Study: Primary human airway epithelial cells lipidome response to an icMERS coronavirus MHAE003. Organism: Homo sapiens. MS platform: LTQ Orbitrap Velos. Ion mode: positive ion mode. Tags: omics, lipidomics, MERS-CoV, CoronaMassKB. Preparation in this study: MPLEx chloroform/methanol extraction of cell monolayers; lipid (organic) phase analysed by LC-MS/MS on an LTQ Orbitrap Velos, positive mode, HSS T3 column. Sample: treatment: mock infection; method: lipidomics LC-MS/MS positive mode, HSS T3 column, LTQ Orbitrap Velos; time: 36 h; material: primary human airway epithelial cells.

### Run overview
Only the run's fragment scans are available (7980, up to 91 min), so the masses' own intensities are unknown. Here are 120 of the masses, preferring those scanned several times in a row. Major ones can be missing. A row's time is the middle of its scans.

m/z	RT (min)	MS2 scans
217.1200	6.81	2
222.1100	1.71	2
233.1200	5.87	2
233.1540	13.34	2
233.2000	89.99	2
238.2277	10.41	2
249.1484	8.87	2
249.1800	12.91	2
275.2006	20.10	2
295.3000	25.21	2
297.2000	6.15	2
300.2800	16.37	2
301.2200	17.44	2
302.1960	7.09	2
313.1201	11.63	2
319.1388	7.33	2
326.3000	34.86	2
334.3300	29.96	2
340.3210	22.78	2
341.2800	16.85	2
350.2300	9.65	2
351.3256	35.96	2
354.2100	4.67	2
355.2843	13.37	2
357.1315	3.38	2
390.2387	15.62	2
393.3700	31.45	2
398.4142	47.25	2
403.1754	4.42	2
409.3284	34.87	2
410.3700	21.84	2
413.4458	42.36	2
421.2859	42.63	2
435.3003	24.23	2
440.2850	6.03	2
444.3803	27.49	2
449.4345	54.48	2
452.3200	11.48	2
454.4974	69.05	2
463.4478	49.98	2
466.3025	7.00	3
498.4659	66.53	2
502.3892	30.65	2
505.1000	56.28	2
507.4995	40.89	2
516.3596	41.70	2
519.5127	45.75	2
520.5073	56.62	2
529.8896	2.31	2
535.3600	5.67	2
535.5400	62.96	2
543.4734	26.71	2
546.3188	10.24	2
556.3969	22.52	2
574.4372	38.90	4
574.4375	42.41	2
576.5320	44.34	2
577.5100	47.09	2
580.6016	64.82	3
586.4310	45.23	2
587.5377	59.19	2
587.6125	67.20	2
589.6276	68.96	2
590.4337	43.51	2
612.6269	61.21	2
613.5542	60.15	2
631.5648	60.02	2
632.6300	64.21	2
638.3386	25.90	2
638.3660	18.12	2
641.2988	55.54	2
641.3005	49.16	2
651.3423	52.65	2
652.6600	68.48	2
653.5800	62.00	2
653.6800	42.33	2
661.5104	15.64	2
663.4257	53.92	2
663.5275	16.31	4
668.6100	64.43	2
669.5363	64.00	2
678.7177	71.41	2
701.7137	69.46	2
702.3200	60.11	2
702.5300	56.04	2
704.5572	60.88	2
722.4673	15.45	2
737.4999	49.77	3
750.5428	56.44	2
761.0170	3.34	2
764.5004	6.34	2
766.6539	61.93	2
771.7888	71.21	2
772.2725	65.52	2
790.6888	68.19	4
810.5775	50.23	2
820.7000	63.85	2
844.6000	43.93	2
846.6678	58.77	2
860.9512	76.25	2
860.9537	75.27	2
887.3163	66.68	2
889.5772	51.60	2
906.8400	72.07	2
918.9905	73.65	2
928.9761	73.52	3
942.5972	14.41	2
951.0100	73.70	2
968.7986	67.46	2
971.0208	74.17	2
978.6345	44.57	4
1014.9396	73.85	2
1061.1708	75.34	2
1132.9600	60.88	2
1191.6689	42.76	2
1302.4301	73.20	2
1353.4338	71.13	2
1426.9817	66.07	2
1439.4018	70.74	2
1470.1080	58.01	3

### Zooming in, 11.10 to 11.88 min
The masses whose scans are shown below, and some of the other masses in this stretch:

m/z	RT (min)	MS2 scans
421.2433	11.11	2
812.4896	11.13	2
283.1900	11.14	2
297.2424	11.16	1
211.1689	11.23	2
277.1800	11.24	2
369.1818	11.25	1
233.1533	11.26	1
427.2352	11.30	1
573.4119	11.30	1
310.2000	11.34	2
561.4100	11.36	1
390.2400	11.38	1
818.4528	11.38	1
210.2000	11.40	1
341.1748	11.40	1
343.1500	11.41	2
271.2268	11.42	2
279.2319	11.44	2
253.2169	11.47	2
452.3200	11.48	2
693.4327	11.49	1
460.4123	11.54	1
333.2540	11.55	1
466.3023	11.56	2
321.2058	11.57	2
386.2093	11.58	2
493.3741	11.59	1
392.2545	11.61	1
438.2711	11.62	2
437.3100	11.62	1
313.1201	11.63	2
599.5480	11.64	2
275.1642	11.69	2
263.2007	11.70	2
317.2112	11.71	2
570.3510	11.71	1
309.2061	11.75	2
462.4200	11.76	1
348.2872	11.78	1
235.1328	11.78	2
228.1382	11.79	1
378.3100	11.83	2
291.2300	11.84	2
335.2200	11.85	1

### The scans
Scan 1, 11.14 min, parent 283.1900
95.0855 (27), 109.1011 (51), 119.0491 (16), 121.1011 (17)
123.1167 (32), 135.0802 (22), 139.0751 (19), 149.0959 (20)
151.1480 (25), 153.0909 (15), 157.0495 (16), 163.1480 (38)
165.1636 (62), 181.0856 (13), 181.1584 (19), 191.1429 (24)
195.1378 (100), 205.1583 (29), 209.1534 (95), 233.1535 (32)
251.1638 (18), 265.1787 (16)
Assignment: Likely formula C16H26O4 ([M+H]+, ion C16H27O4+). Confidence 0.86.
Assigned peaks:
  265.1787 C16H25O3+ (H2O lost)
  251.1638 C15H23O3+ (CH4O lost)
  233.1535 C15H21O2+
  209.1534 C13H21O2+ (C3H6O2 lost)
  205.1583 C14H21O+ (C2H6O3 lost)
  195.1378 C12H19O2+ (C4H8O2 lost)
  191.1429 C13H19O+ (C3H8O3 lost)
  181.1584 C12H21O+
  181.0856 C10H13O3+
  165.1636 C12H21+
  163.1480 C12H19+
  157.0495 C7H9O4+
  153.0909 C9H13O2+
  151.1480 C11H19+
  149.0959 C10H13O+
  139.0751 C8H11O2+
  135.0802 C9H11O+
  123.1167 C9H15+
  121.1011 C9H13+
  119.0491 C8H7O+
  109.1011 C8H13+
  95.0855 C7H11+

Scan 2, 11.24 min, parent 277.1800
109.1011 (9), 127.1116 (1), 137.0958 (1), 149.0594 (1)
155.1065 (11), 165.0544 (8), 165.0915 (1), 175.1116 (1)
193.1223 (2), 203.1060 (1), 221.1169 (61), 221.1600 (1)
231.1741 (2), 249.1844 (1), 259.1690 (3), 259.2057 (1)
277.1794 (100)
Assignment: Ion formula C17H25O3+; adduct and structure open. Confidence 1.00.
Assigned peaks:
  277.1794 C17H25O3+ (precursor)
  259.1690 C17H23O2+ (H2O lost)
  221.1169 C13H17O3+ (C4H8 lost)
  165.0544 C9H9O3+
  155.1065 C9H15O2+
  109.1011 C8H13+

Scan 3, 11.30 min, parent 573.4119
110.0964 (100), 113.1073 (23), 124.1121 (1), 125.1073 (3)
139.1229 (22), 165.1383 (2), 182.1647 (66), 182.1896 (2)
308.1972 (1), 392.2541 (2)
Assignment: Fragments with one fitting formula: 139.1229 C8H15N2+, 113.1073 C6H13N2+, 110.0964 C7H12N+.

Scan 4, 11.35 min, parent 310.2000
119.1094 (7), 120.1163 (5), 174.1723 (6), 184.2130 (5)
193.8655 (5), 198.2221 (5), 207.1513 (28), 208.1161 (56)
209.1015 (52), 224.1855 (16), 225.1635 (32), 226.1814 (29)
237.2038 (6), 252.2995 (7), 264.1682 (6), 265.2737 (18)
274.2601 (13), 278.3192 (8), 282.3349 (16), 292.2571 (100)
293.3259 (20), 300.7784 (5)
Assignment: Best ion formula, uncertain: C17H28NO4+. This scan alone may not settle the call.

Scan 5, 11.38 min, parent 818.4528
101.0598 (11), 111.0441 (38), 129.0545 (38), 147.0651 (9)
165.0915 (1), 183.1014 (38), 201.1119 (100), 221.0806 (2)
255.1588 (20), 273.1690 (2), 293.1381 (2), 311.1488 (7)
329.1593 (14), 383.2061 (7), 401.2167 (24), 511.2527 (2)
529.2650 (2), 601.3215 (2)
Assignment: Tentatively O=C1CCCCC(=O)OCCCCOC(=O)CCCCC(=O)OCCCCOC(=O)CCCCC(=O)OCCCCOC(=O)CCCCC(=O)OCCCCO1 (C40H64O16, [M+NH4]+). Confidence 0.61.
Assigned peaks:
  401.2167 C20H33O8+
  383.2061 C20H31O7+
  329.1593 C16H25O7+
  311.1488 C16H23O6+
  255.1588 C14H23O4+
  201.1119 C10H17O4+
  183.1014 C10H15O3+
  147.0651 C6H11O4+
  129.0545 C6H9O3+
  111.0441 C6H7O2+
  101.0598 C5H9O2+
Possible structures for C40H64O16 [M+NH4]+ (probability):
  O=C1CCCCC(=O)OCCCCOC(=O)CCCCC(=O)OCCCCOC(=O)CCCCC(=O)OCCCCOC(=O)CCCCC(=O)OCCCCO1 0.61
  other 0.39

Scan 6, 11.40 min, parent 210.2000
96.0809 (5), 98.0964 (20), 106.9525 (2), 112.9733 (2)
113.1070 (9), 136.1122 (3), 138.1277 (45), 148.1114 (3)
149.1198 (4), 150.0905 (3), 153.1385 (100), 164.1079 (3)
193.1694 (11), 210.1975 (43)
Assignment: Unassigned.

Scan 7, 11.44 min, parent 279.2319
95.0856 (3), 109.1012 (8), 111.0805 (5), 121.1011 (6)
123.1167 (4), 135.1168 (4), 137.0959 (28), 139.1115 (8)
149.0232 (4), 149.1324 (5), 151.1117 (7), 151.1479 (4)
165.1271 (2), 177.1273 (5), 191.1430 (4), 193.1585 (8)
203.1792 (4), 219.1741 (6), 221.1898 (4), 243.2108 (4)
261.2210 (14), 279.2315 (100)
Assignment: Ion formula C18H31O2+; adduct and structure open. Confidence 1.00.
Assigned peaks:
  279.2315 C18H31O2+ (precursor)
  261.2210 C18H29O+ (H2O lost)
  243.2108 C18H27+ (2 H2O lost)
  221.1898 C15H25O+ (C3H6O lost)
  219.1741 C15H23O+ (C3H8O lost)
  203.1792 C15H23+ (C3H8O2 lost)
  193.1585 C13H21O+ (C5H10O lost)
  191.1430 C13H19O+ (C5H12O lost)
  177.1273 C12H17O+
  165.1271 C11H17O+
  151.1479 C11H19+
  151.1117 C10H15O+
  149.1324 C11H17+
  139.1115 C9H15O+
  137.0959 C9H13O+
  135.1168 C10H15+
  123.1167 C9H15+
  121.1011 C9H13+
  111.0805 C7H11O+
  109.1012 C8H13+
  95.0856 C7H11+

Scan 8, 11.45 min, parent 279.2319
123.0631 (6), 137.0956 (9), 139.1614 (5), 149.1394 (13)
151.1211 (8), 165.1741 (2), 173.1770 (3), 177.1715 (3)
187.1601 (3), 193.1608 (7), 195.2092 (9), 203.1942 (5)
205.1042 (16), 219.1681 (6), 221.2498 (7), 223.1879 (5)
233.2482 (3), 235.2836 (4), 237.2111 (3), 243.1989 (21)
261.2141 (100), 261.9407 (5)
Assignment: Ion formula C18H31O2+; adduct and structure open. This scan alone may not settle the call. Some main peaks are unassigned, so the spectrum may be mixed.

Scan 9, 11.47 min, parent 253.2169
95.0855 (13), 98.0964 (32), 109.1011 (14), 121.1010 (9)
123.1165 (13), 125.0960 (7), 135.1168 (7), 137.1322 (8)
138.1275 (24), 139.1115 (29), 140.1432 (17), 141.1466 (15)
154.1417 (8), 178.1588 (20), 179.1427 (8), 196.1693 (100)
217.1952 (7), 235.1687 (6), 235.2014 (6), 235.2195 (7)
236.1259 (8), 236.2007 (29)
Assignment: Best ion formula, uncertain: C16H29O2+. The call may need more than this one scan.

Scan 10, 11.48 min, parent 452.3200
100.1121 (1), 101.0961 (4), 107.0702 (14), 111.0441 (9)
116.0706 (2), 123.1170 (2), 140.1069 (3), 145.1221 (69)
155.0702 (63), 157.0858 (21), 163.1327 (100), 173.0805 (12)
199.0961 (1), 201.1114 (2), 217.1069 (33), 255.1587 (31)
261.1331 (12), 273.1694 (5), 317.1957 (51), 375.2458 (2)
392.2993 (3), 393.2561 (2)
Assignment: Likely Bis[2-(2-butoxyethoxy)ethyl] hexandioate, CCCCOCCOCCOC(=O)CCCCC(=O)OCCOCCOCCCC (C22H42O8, [M+NH4]+). Confidence 0.72.
Assigned peaks:
  217.1069 C10H17O5+
  173.0805 C8H13O4+
  163.1327 C8H19O3+ (piece *OCCOCCOCCCC)
  157.0858 C8H13O3+
  155.0702 C8H11O3+
  145.1221 C8H17O2+ (piece *CCOCCOCCCC)
  111.0441 C6H7O2+
  107.0702 C4H11O3+
  101.0961 C6H13O+ (piece *CCOCCCC)
Possible structures for C22H42O8 [M+NH4]+ (probability):
  Bis[2-(2-butoxyethoxy)ethyl] hexandioate, CCCCOCCOCCOC(=O)CCCCC(=O)OCCOCCOCCCC 0.72
  bis[2-[2-(2-methylpropoxy)ethoxy]ethyl] hexanedioate, CC(C)COCCOCCOC(=O)CCCCC(=O)OCCOCCOCC(C)C 0.07
  bis[2-(2-butoxyethoxy)ethyl] 3-methylpentanedioate, CCCCOCCOCCOC(=O)CC(C)CC(=O)OCCOCCOCCCC 0.03
  other 0.18

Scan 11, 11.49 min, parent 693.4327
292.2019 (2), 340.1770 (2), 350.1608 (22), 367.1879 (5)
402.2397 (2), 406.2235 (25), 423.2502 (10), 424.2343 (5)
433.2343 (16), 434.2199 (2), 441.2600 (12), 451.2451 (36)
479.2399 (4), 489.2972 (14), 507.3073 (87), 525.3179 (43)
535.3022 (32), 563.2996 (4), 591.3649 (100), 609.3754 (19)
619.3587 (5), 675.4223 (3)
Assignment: Best ion formula, uncertain: C40H62NaO8+. Confidence 0.51.
Assigned peaks:
  619.3587 C36H52NaO7+ (C4H10O lost)
  535.3022 C31H44NaO6+
  489.2972 C30H42NaO4+
  479.2399 C27H36NaO6+
  441.2600 C25H38NaO5+
  433.2343 C26H34NaO4+
  423.2502 C25H36NaO4+
  367.1879 C21H28NaO4+

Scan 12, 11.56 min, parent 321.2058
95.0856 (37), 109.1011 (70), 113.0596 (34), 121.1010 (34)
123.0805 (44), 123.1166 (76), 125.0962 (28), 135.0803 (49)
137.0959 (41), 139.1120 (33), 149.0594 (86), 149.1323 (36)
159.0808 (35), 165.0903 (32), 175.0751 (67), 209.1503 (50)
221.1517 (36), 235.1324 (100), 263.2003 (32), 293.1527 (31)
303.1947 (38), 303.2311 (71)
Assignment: Best ion formula, uncertain: C19H29O4+. Confidence 0.81.
Assigned peaks:
  303.1947 C19H27O3+ (H2O lost)
  263.2003 C17H27O2+ (C2H2O2 lost)
  235.1324 C14H19O3+ (C5H10O lost)
  175.0751 C11H11O2+
  165.0903 C10H13O2+
  159.0808 C11H11O+
  149.1323 C11H17+
  149.0594 C9H9O2+
  139.1120 C9H15O+
  137.0959 C9H13O+
  135.0803 C9H11O+
  125.0962 C8H13O+
  123.1166 C9H15+
  123.0805 C8H11O+
  121.1010 C9H13+
  113.0596 C6H9O2+
  109.1011 C8H13+
  95.0856 C7H11+

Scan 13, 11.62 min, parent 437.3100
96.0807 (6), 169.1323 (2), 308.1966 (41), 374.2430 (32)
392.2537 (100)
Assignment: Best ion formula, uncertain: C23H41N4O4+. Confidence 0.54.
Assigned peaks:
  392.2537 C21H34N3O4+ (C2H7N lost)
  374.2430 C21H32N3O3+
  308.1966 C16H26N3O3+
  96.0807 C6H10N+

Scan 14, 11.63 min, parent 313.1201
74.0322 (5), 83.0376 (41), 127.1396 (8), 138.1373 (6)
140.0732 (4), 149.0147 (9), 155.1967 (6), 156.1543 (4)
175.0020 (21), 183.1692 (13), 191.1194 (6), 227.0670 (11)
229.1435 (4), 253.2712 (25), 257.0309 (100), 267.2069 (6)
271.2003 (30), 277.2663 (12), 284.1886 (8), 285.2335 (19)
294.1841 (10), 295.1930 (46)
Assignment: Best ion formula, uncertain: C17H22KO3+. This ion alone may not settle the call. Some main peaks are unassigned, so the spectrum may be mixed.

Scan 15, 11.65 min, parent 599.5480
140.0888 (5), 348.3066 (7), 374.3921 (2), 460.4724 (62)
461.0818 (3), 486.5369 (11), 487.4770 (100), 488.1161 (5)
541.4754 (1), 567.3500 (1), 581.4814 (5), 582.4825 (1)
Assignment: Ion formula C35H67N8+; adduct and structure open. This scan alone may not settle the call.

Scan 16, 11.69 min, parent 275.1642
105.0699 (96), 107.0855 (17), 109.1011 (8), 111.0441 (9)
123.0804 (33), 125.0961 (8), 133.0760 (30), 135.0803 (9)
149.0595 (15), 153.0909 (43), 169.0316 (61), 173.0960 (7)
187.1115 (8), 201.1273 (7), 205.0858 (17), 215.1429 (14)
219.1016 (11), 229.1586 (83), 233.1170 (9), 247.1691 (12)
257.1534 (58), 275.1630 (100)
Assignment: Likely formula C17H22O3 ([M+H]+, ion C17H23O3+). Confidence 0.82.
Assigned peaks:
  275.1630 C17H23O3+ (precursor)
  257.1534 C17H21O2+ (H2O lost)
  247.1691 C16H23O2+ (CO lost)
  233.1170 C14H17O3+ (C3H6 lost)
  229.1586 C16H21O+ (CH2O2 lost)
  219.1016 C13H15O3+ (C4H8 lost)
  215.1429 C15H19O+ (C2H4O2 lost)
  205.0858 C12H13O3+ (C5H10 lost)
  201.1273 C14H17O+ (C3H6O2 lost)
  187.1115 C13H15O+ (C4H8O2 lost)
  173.0960 C12H13O+
  153.0909 C9H13O2+
  149.0595 C9H9O2+
  125.0961 C8H13O+
  123.0804 C8H11O+
  111.0441 C6H7O2+
  109.1011 C8H13+
  107.0855 C8H11+
  105.0699 C8H9+

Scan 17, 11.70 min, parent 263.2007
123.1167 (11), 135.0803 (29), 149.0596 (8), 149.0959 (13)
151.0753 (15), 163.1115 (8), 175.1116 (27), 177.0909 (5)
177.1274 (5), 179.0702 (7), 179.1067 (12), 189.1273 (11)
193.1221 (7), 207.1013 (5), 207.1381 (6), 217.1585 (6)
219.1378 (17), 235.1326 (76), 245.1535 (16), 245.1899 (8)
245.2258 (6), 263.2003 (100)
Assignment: Best ion formula, uncertain: C17H27O2+. Confidence 0.89.
Assigned peaks:
  263.2003 C17H27O2+ (precursor)
  245.1899 C17H25O+ (H2O lost)
  219.1378 C14H19O2+ (C3H8 lost)
  217.1585 C15H21O+ (C2H6O lost)
  207.1381 C13H19O2+ (C4H8 lost)
  193.1221 C12H17O2+ (C5H10 lost)
  189.1273 C13H17O+ (C4H10O lost)
  179.1067 C11H15O2+ (C6H12 lost)
  177.1274 C12H17O+ (C5H10O lost)
  177.0909 C11H13O2+ (C6H14 lost)
  175.1116 C12H15O+ (C5H12O lost)
  163.1115 C11H15O+
  151.0753 C9H11O2+
  149.0959 C10H13O+
  149.0596 C9H9O2+
  135.0803 C9H11O+
  123.1167 C9H15+

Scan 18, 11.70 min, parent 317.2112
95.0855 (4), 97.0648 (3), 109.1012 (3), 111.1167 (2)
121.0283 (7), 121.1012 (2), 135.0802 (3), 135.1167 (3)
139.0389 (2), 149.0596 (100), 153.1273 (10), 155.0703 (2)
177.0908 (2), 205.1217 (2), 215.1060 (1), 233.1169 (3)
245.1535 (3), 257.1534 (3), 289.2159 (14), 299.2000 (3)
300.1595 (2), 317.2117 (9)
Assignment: Ion formula C20H29O3+; adduct and structure open. Confidence 0.99.
Assigned peaks:
  317.2117 C20H29O3+ (precursor)
  289.2159 C19H29O2+ (CO lost)
  153.1273 C10H17O+
  149.0596 C9H9O2+
  121.0283 C7H5O2+

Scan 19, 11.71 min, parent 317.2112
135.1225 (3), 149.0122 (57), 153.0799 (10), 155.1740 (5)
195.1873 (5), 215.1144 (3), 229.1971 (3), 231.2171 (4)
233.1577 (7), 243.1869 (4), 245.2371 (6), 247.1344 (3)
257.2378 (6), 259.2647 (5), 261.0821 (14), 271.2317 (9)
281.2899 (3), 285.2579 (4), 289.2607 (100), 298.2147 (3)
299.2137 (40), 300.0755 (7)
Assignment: Ion formula C20H29O3+; adduct and structure open. This scan alone may not settle the call. Some main peaks are unassigned, so the spectrum may be mixed.

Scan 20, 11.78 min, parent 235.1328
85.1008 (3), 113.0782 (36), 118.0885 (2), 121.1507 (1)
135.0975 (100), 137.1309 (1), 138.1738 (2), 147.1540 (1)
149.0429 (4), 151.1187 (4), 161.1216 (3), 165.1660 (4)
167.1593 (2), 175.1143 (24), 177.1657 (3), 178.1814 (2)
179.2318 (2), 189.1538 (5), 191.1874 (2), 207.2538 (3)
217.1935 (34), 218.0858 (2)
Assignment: Ion formula C14H19O3+; adduct and structure open. This scan alone may not settle the call. Some main peaks are unassigned, so the spectrum may be mixed.

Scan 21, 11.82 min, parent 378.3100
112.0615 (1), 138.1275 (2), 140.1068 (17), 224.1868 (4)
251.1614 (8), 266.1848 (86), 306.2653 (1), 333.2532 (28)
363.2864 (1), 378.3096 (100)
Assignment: Precursor loses C2H7N to 333.2532. Formula candidates: C22H40N3O2+ 0.34.

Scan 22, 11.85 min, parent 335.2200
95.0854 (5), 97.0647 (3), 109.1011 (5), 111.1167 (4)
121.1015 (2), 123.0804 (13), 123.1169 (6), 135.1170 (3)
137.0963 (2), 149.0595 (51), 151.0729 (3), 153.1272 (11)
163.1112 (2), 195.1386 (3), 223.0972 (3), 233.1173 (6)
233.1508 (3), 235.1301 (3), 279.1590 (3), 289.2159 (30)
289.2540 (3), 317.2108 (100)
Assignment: Likely formula C20H30O4 ([M+H]+, ion C20H31O4+). Confidence 0.71.
Assigned peaks:
  317.2108 C20H29O3+ (H2O lost)
  289.2159 C19H29O2+ (CH2O2 lost)
  233.1173 C14H17O3+
  153.1272 C10H17O+
  149.0595 C9H9O2+
  123.1169 C9H15+
  123.0804 C8H11O+
  109.1011 C8H13+
  95.0854 C7H11+

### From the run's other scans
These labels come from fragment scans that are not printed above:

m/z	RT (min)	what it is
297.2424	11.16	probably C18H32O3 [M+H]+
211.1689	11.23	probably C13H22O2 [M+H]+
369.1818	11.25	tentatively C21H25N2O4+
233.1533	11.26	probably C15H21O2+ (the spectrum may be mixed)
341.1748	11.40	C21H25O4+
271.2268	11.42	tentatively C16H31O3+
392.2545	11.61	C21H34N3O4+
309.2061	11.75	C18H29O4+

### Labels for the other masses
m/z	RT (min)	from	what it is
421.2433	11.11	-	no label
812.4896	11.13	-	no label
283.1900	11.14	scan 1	probably C16H26O4 [M+H]+
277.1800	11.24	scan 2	C17H25O3+
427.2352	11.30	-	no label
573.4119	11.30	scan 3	no label
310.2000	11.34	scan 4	tentatively C17H28NO4+
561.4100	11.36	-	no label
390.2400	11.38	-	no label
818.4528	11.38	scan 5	tentatively O=C1CCCCC(=O)OCCCCOC(=O)CCCCC(=O)OCCCCOC(=O)CCCCC(=O)OCCCCOC(=O)CCCCC(=O)OCCCCO1, C40H64O16 [M+NH4]+, usually a lab contaminant
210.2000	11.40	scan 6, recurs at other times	no label (perhaps background, or a peak's tail)
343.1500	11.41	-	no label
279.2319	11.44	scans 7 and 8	C18H31O2+
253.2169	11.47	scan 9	tentatively C16H29O2+
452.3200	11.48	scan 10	likely Bis[2-(2-butoxyethoxy)ethyl] hexandioate, C22H42O8 [M+NH4]+, usually a lab contaminant
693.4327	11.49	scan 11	tentatively C40H62NaO8+
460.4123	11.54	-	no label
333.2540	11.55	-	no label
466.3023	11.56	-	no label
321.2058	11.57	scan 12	tentatively C19H29O4+
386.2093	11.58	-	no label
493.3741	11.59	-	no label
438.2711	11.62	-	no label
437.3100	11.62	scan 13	tentatively C23H41N4O4+
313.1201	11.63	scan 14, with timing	probably [M+K]+ of the molecule that gives 275.1642 (C17H22O3)
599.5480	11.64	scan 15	probably C35H67N8+
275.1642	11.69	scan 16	probably C17H22O3 [M+H]+
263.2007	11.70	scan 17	tentatively C17H27O2+
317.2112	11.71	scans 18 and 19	C20H29O3+
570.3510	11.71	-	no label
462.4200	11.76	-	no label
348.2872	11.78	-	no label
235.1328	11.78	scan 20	probably C14H19O3+ (the spectrum may be mixed)
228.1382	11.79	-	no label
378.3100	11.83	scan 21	no label
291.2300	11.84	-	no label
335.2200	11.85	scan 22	probably C20H30O4 [M+H]+

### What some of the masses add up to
- At 11.69 min, 2 masses probably come from one molecule, C17H22O3: 275.1642 [M+H]+ and 313.1201 [M+K]+.